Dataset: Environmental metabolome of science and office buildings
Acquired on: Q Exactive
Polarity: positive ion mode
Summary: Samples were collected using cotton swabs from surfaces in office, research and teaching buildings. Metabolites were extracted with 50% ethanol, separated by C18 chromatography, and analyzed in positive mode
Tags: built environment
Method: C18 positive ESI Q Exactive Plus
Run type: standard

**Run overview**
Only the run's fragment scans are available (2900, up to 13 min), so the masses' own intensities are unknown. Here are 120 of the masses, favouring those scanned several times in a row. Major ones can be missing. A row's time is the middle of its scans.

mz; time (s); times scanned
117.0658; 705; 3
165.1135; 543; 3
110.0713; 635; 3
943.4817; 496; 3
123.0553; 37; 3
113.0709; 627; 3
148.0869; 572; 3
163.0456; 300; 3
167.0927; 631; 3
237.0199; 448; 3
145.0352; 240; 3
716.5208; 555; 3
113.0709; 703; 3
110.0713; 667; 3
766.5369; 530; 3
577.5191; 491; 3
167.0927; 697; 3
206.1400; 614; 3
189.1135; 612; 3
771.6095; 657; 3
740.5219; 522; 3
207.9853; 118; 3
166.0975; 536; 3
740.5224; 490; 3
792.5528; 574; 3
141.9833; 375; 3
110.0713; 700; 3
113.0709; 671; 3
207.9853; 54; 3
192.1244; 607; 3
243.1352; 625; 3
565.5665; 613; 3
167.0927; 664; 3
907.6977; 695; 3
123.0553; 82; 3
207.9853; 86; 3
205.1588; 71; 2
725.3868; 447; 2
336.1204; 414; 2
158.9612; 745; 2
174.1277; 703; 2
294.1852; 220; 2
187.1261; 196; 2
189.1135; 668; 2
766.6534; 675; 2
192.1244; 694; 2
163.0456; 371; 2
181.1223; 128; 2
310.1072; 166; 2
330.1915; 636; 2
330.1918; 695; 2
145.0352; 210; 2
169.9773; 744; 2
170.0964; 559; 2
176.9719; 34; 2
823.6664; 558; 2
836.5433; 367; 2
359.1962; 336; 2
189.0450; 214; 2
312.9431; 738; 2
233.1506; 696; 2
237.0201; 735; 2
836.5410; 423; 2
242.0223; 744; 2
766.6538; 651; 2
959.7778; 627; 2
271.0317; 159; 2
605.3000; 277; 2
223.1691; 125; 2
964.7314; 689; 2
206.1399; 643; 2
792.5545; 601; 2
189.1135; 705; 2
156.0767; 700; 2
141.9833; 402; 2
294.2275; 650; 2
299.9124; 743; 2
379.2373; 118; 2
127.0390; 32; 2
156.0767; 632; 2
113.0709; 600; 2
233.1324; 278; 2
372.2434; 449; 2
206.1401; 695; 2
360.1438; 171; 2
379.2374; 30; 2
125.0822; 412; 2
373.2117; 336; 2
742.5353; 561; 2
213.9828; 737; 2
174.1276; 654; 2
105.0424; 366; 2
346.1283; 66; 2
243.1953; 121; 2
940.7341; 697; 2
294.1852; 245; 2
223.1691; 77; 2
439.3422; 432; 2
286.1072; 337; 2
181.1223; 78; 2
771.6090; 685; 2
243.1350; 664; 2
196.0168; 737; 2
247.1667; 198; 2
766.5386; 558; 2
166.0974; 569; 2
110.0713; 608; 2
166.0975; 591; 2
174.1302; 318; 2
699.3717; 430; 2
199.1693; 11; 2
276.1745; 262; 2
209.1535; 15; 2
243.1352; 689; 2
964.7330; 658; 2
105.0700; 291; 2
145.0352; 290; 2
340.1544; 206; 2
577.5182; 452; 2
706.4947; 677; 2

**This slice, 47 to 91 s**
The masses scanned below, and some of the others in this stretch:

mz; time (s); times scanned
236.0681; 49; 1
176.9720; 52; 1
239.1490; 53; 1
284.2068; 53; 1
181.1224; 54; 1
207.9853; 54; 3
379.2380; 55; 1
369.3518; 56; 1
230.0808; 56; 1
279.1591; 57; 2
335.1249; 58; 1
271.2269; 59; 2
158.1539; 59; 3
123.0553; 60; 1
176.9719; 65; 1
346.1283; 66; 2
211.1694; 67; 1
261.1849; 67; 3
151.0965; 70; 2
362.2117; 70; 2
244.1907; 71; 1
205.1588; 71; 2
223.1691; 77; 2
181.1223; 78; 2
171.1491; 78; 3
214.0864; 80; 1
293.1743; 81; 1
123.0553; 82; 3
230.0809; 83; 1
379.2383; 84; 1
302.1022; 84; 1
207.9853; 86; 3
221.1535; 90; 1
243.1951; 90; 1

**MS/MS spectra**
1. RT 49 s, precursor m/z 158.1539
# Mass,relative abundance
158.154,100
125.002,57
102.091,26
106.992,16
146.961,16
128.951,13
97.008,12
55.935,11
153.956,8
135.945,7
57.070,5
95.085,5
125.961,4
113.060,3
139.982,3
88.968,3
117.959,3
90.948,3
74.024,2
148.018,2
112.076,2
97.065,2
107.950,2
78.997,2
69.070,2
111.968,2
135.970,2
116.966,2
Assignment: Best ion formula, uncertain: C9H20NO+.

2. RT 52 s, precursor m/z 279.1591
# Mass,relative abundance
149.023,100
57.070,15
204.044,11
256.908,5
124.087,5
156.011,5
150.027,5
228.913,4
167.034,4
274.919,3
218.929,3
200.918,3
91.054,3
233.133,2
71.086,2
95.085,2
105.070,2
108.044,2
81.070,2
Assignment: Ion C16H23O4+, likely [M+H]+ of C16H22O4; structure open. Likely class: Benzene and substituted derivatives.
Assigned peaks:
  149.023 C8H5O3+
  57.070 C4H9+

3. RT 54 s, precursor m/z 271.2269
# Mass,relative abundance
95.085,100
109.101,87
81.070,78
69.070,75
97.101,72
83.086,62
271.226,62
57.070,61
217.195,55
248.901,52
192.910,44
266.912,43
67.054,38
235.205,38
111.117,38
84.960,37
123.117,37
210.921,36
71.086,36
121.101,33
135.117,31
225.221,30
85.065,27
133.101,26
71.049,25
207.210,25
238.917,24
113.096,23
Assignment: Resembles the [M+H]+ spectrum of FA 18:2;O (m/z 297.2424); the precursor differs by -C2H2. That gives C16H30O3 ([M+H]+). The link is tentative.
Assigned peaks:
  271.226 precursor
  235.205 C16H27O+
  217.195 C16H25+
  135.117 C10H15+
  133.101 C10H13+
  123.117 C9H15+
  121.101 C9H13+
  113.096 C7H13O+
  111.117 C8H15+
  109.101 C8H13+
  97.101 C7H13+
  95.085 C7H11+
  85.065 C5H9O+
  83.086 C6H11+
  81.070 C6H9+
  71.086 C5H11+
  71.049 C4H7O+
  69.070 C5H9+
  67.054 C5H7+
  57.070 C4H9+

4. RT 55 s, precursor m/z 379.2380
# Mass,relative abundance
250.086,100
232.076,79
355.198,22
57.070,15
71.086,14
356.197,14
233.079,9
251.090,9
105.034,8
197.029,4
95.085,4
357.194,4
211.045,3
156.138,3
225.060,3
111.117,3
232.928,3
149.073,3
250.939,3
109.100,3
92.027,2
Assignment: Tentatively Octocrylene, CCCCC(CC)COC(=O)C(C#N)=C(c1ccccc1)c1ccccc1 (C24H27NO2, [M+NH4]+). Likely class: Benzene and substituted derivatives.
Assigned peaks:
  250.086 C16H12NO2+
  105.034 C7H5O+
  95.085 C7H11+
  71.086 C5H11+
  57.070 C4H9+
Structure candidates for C24H27NO2 [M+NH4]+, most likely first:
  0.66 Octocrylene, CCCCC(CC)COC(=O)C(C#N)=C(c1ccccc1)c1ccccc1
  0.34 not listed

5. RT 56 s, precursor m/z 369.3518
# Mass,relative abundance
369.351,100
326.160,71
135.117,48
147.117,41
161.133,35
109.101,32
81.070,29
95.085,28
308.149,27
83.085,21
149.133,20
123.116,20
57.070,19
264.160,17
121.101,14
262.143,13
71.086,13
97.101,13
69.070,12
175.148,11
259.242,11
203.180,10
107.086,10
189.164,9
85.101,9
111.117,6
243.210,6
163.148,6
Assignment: Ion formula C27H45+; adduct and structure open. Likely class: Steroids and steroid derivatives.
Assigned peaks:
  369.351 precursor
  259.242 C19H31+
  243.210 C18H27+
  203.180 C15H23+
  189.164 C14H21+
  175.148 C13H19+
  163.148 C12H19+
  161.133 C12H17+
  149.133 C11H17+
  147.117 C11H15+
  135.117 C10H15+
  123.116 C9H15+
  121.101 C9H13+
  111.117 C8H15+
  109.101 C8H13+
  107.086 C8H11+
  97.101 C7H13+
  95.085 C7H11+
  85.101 C6H13+
  83.085 C6H11+
  81.070 C6H9+
  71.086 C5H11+
  69.070 C5H9+
  57.070 C4H9+

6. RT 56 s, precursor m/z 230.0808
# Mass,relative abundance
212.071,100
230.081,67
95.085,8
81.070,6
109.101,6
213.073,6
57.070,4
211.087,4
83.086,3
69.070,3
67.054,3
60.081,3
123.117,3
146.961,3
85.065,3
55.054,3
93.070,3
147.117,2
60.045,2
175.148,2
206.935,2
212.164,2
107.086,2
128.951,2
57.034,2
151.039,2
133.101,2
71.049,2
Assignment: Ion C13H12NO3+, likely [M+H]+ of C13H11NO3; structure open. This scan alone may not settle the call.
Assigned peaks:
  230.081 precursor
  212.071 C13H10NO2+

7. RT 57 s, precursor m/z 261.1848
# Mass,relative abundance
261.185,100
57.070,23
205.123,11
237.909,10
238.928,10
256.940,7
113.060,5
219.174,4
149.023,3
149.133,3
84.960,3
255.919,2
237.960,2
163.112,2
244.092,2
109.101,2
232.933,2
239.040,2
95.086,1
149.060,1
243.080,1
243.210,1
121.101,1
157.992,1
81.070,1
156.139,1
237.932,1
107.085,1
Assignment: Ion C17H25O2+, likely [M+H]+ of C17H24O2; structure open. This scan alone may not settle the call.
Assigned peaks:
  261.185 precursor
  219.174 C15H23O+
  205.123 C13H17O2+
  163.112 C11H15O+
  149.133 C11H17+
  149.060 C9H9O2+
  121.101 C9H13+
  113.060 C6H9O2+
  109.101 C8H13+
  95.086 C7H11+
  81.070 C6H9+
  57.070 C4H9+

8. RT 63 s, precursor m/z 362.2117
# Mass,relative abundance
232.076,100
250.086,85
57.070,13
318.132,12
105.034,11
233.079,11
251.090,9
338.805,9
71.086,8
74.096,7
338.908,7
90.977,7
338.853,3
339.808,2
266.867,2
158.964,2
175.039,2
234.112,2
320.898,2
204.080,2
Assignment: [M+H]+ of C24H27NO2, probably Octocrylene, CCCCC(CC)COC(=O)C(C#N)=C(c1ccccc1)c1ccccc1. Likely class: Benzene and substituted derivatives.
Assigned peaks:
  250.086 C16H12NO2+ (*OC(=O)C(C#N)=C(c1ccccc1)c1ccccc1)
  232.076 C16H10NO+ (*C(=O)C(C#N)=C(c1ccccc1)c1ccccc1)
  105.034 C7H5O+
  74.096 C4H12N+
  71.086 C5H11+
  57.070 C4H9+ (*CCCC)
Structure candidates for C24H27NO2 [M+H]+, most likely first:
  0.79 Octocrylene, CCCCC(CC)COC(=O)C(C#N)=C(c1ccccc1)c1ccccc1
  0.21 not listed

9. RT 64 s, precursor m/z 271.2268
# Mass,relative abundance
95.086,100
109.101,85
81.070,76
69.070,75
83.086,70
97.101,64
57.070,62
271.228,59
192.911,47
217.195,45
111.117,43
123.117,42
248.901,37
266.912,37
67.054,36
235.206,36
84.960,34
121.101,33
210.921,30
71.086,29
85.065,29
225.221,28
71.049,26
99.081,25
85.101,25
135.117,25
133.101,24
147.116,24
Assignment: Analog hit: FA 18:2;O | [M+H]+ | delta -26.0157 | -C2H2. So [M+H]+ of C16H30O3. The formula is firmer than the structure.
Assigned peaks:
  271.228 precursor
  235.206 C16H27O+
  217.195 C16H25+
  147.116 C11H15+
  135.117 C10H15+
  133.101 C10H13+
  123.117 C9H15+
  121.101 C9H13+
  111.117 C8H15+
  109.101 C8H13+
  99.081 C6H11O+
  97.101 C7H13+
  95.086 C7H11+
  85.101 C6H13+
  85.065 C5H9O+
  83.086 C6H11+
  81.070 C6H9+
  71.086 C5H11+
  71.049 C4H7O+
  69.070 C5H9+
  67.054 C5H7+
  57.070 C4H9+

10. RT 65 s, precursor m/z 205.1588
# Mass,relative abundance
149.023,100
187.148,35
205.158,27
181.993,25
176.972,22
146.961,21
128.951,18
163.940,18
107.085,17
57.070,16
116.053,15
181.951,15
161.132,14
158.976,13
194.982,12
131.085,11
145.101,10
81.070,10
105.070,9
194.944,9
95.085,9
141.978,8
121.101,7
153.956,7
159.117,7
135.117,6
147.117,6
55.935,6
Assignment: Best ion formula, uncertain: C14H21O+. Some main peaks are unassigned, so the spectrum may be mixed.

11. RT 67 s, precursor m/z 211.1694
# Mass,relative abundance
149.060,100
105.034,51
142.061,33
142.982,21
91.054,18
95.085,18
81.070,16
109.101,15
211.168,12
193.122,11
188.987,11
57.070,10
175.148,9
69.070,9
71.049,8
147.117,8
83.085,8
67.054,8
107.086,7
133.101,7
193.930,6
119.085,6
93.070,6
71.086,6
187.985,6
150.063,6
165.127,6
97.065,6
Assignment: Ion C13H23O2+, likely [M+H]+ of C13H22O2; structure open. Some main peaks are unassigned, so the spectrum may be mixed.

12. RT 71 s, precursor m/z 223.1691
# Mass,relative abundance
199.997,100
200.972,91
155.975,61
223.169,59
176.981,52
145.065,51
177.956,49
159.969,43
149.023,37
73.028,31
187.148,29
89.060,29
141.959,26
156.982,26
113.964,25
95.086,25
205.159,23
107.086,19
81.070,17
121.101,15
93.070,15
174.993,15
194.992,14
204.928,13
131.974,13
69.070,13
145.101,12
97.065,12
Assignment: Best ion formula, uncertain: C14H23O2+. This spectrum alone may not be enough to confirm it. Some main peaks are unassigned, so the spectrum may be mixed.

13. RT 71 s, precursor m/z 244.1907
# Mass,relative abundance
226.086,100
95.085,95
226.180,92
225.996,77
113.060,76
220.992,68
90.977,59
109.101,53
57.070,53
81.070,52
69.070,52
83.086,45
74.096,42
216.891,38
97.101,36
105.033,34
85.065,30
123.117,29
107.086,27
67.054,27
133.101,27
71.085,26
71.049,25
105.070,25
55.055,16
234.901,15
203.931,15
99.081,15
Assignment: Best ion formula, uncertain: C13H26NO3+.
Assigned peaks:
  226.180 C13H24NO2+
  133.101 C10H13+
  123.117 C9H15+
  113.060 C6H9O2+
  109.101 C8H13+
  107.086 C8H11+
  105.070 C8H9+
  105.033 C7H5O+
  99.081 C6H11O+
  97.101 C7H13+
  95.085 C7H11+
  85.065 C5H9O+
  83.086 C6H11+
  81.070 C6H9+
  71.085 C5H11+
  71.049 C4H7O+
  69.070 C5H9+
  67.054 C5H7+
  57.070 C4H9+
  55.055 C4H7+

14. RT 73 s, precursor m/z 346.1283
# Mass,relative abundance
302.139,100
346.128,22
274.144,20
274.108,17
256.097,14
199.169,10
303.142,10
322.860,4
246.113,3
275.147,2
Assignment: Ion formula C18H20NO6+; adduct and structure open.
Assigned peaks:
  346.128 precursor
  302.139 C17H20NO4+
  274.144 C16H20NO3+
  274.108 C15H16NO4+
  256.097 C15H14NO3+

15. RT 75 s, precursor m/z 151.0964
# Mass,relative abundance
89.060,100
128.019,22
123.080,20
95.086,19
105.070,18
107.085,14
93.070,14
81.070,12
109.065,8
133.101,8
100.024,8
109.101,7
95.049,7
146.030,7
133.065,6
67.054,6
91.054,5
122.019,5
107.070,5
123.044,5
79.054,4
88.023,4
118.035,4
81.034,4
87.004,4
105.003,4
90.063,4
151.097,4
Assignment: Ion C6H15O4+, likely [M+H]+ of C6H14O4; structure open.

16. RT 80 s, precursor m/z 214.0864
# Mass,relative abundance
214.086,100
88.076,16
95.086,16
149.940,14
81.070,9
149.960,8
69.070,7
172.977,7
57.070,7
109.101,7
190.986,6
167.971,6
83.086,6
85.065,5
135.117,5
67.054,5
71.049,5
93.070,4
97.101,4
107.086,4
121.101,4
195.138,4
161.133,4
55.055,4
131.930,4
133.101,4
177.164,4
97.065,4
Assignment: Small ions: 135.117 C10H15+, 93.070 C7H9+, 88.076 C4H10NO+, 81.070 C6H9+, 67.054 C5H7+, 57.070 C4H9+, 55.055 C4H7+.

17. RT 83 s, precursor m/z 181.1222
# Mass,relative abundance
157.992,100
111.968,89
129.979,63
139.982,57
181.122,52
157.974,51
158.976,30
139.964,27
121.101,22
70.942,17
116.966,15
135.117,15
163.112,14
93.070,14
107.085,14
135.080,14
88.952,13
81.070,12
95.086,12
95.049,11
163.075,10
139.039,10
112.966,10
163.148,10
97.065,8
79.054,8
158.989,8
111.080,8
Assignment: Best ion formula, uncertain: C11H17O2+. Some main peaks are unassigned, so the spectrum may be mixed.

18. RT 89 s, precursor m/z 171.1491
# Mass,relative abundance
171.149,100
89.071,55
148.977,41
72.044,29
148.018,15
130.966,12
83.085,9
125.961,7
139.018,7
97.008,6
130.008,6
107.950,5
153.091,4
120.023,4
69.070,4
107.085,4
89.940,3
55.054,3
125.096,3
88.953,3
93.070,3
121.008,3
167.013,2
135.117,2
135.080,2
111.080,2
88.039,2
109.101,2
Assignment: Tentatively 3-Cyclohexyl-1,1-dimethylurea, CN(C)C(=O)NC1CCCCC1 or a related isomer (C9H18N2O, [M+H]+).

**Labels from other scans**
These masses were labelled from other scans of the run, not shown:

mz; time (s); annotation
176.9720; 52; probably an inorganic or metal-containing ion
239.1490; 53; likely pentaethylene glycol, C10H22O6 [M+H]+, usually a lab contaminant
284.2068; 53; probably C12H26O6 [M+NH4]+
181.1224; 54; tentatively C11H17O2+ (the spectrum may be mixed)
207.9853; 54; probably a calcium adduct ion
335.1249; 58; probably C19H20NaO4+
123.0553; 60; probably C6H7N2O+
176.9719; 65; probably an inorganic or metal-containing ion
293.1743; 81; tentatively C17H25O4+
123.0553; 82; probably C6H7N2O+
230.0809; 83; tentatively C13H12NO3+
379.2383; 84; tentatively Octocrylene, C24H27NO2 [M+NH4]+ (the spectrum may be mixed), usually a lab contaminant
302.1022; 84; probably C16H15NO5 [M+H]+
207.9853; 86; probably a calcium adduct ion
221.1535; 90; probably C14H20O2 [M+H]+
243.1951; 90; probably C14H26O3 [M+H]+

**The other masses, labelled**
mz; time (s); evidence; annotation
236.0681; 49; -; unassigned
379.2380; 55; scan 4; tentatively Octocrylene, C24H27NO2 [M+NH4]+, usually a lab contaminant
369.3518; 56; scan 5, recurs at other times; C27H45+ (perhaps background, or a peak's tail)
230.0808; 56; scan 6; probably C13H11NO3 [M+H]+
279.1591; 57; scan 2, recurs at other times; probably C16H22O4 [M+H]+ (perhaps background, or a peak's tail)
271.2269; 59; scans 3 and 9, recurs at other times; probably C16H30O3 [M+H]+ (perhaps background, or a peak's tail)
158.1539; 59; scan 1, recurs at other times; tentatively C9H20NO+ (perhaps background, or a peak's tail)
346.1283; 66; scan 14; C18H20NO6+
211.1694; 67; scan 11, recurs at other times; probably C13H22O2 [M+H]+ (the spectrum may be mixed) (perhaps background, or a peak's tail)
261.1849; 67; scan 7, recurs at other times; probably C17H24O2 [M+H]+ (perhaps background, or a peak's tail)
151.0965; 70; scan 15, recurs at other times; probably C6H14O4 [M+H]+ (perhaps background, or a peak's tail)
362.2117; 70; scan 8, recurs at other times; likely Octocrylene, C24H27NO2 [M+H]+, usually a lab contaminant (perhaps background, or a peak's tail)
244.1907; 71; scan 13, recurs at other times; tentatively C13H26NO3+ (perhaps background, or a peak's tail)
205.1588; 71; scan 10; tentatively C14H21O+ (the spectrum may be mixed)
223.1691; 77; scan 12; tentatively C14H23O2+ (the spectrum may be mixed)
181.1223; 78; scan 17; tentatively C11H17O2+ (the spectrum may be mixed)
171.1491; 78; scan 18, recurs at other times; tentatively 3-Cyclohexyl-1,1-dimethylurea or an isomer, C9H18N2O [M+H]+ (perhaps background, or a peak's tail)
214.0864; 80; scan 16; unassigned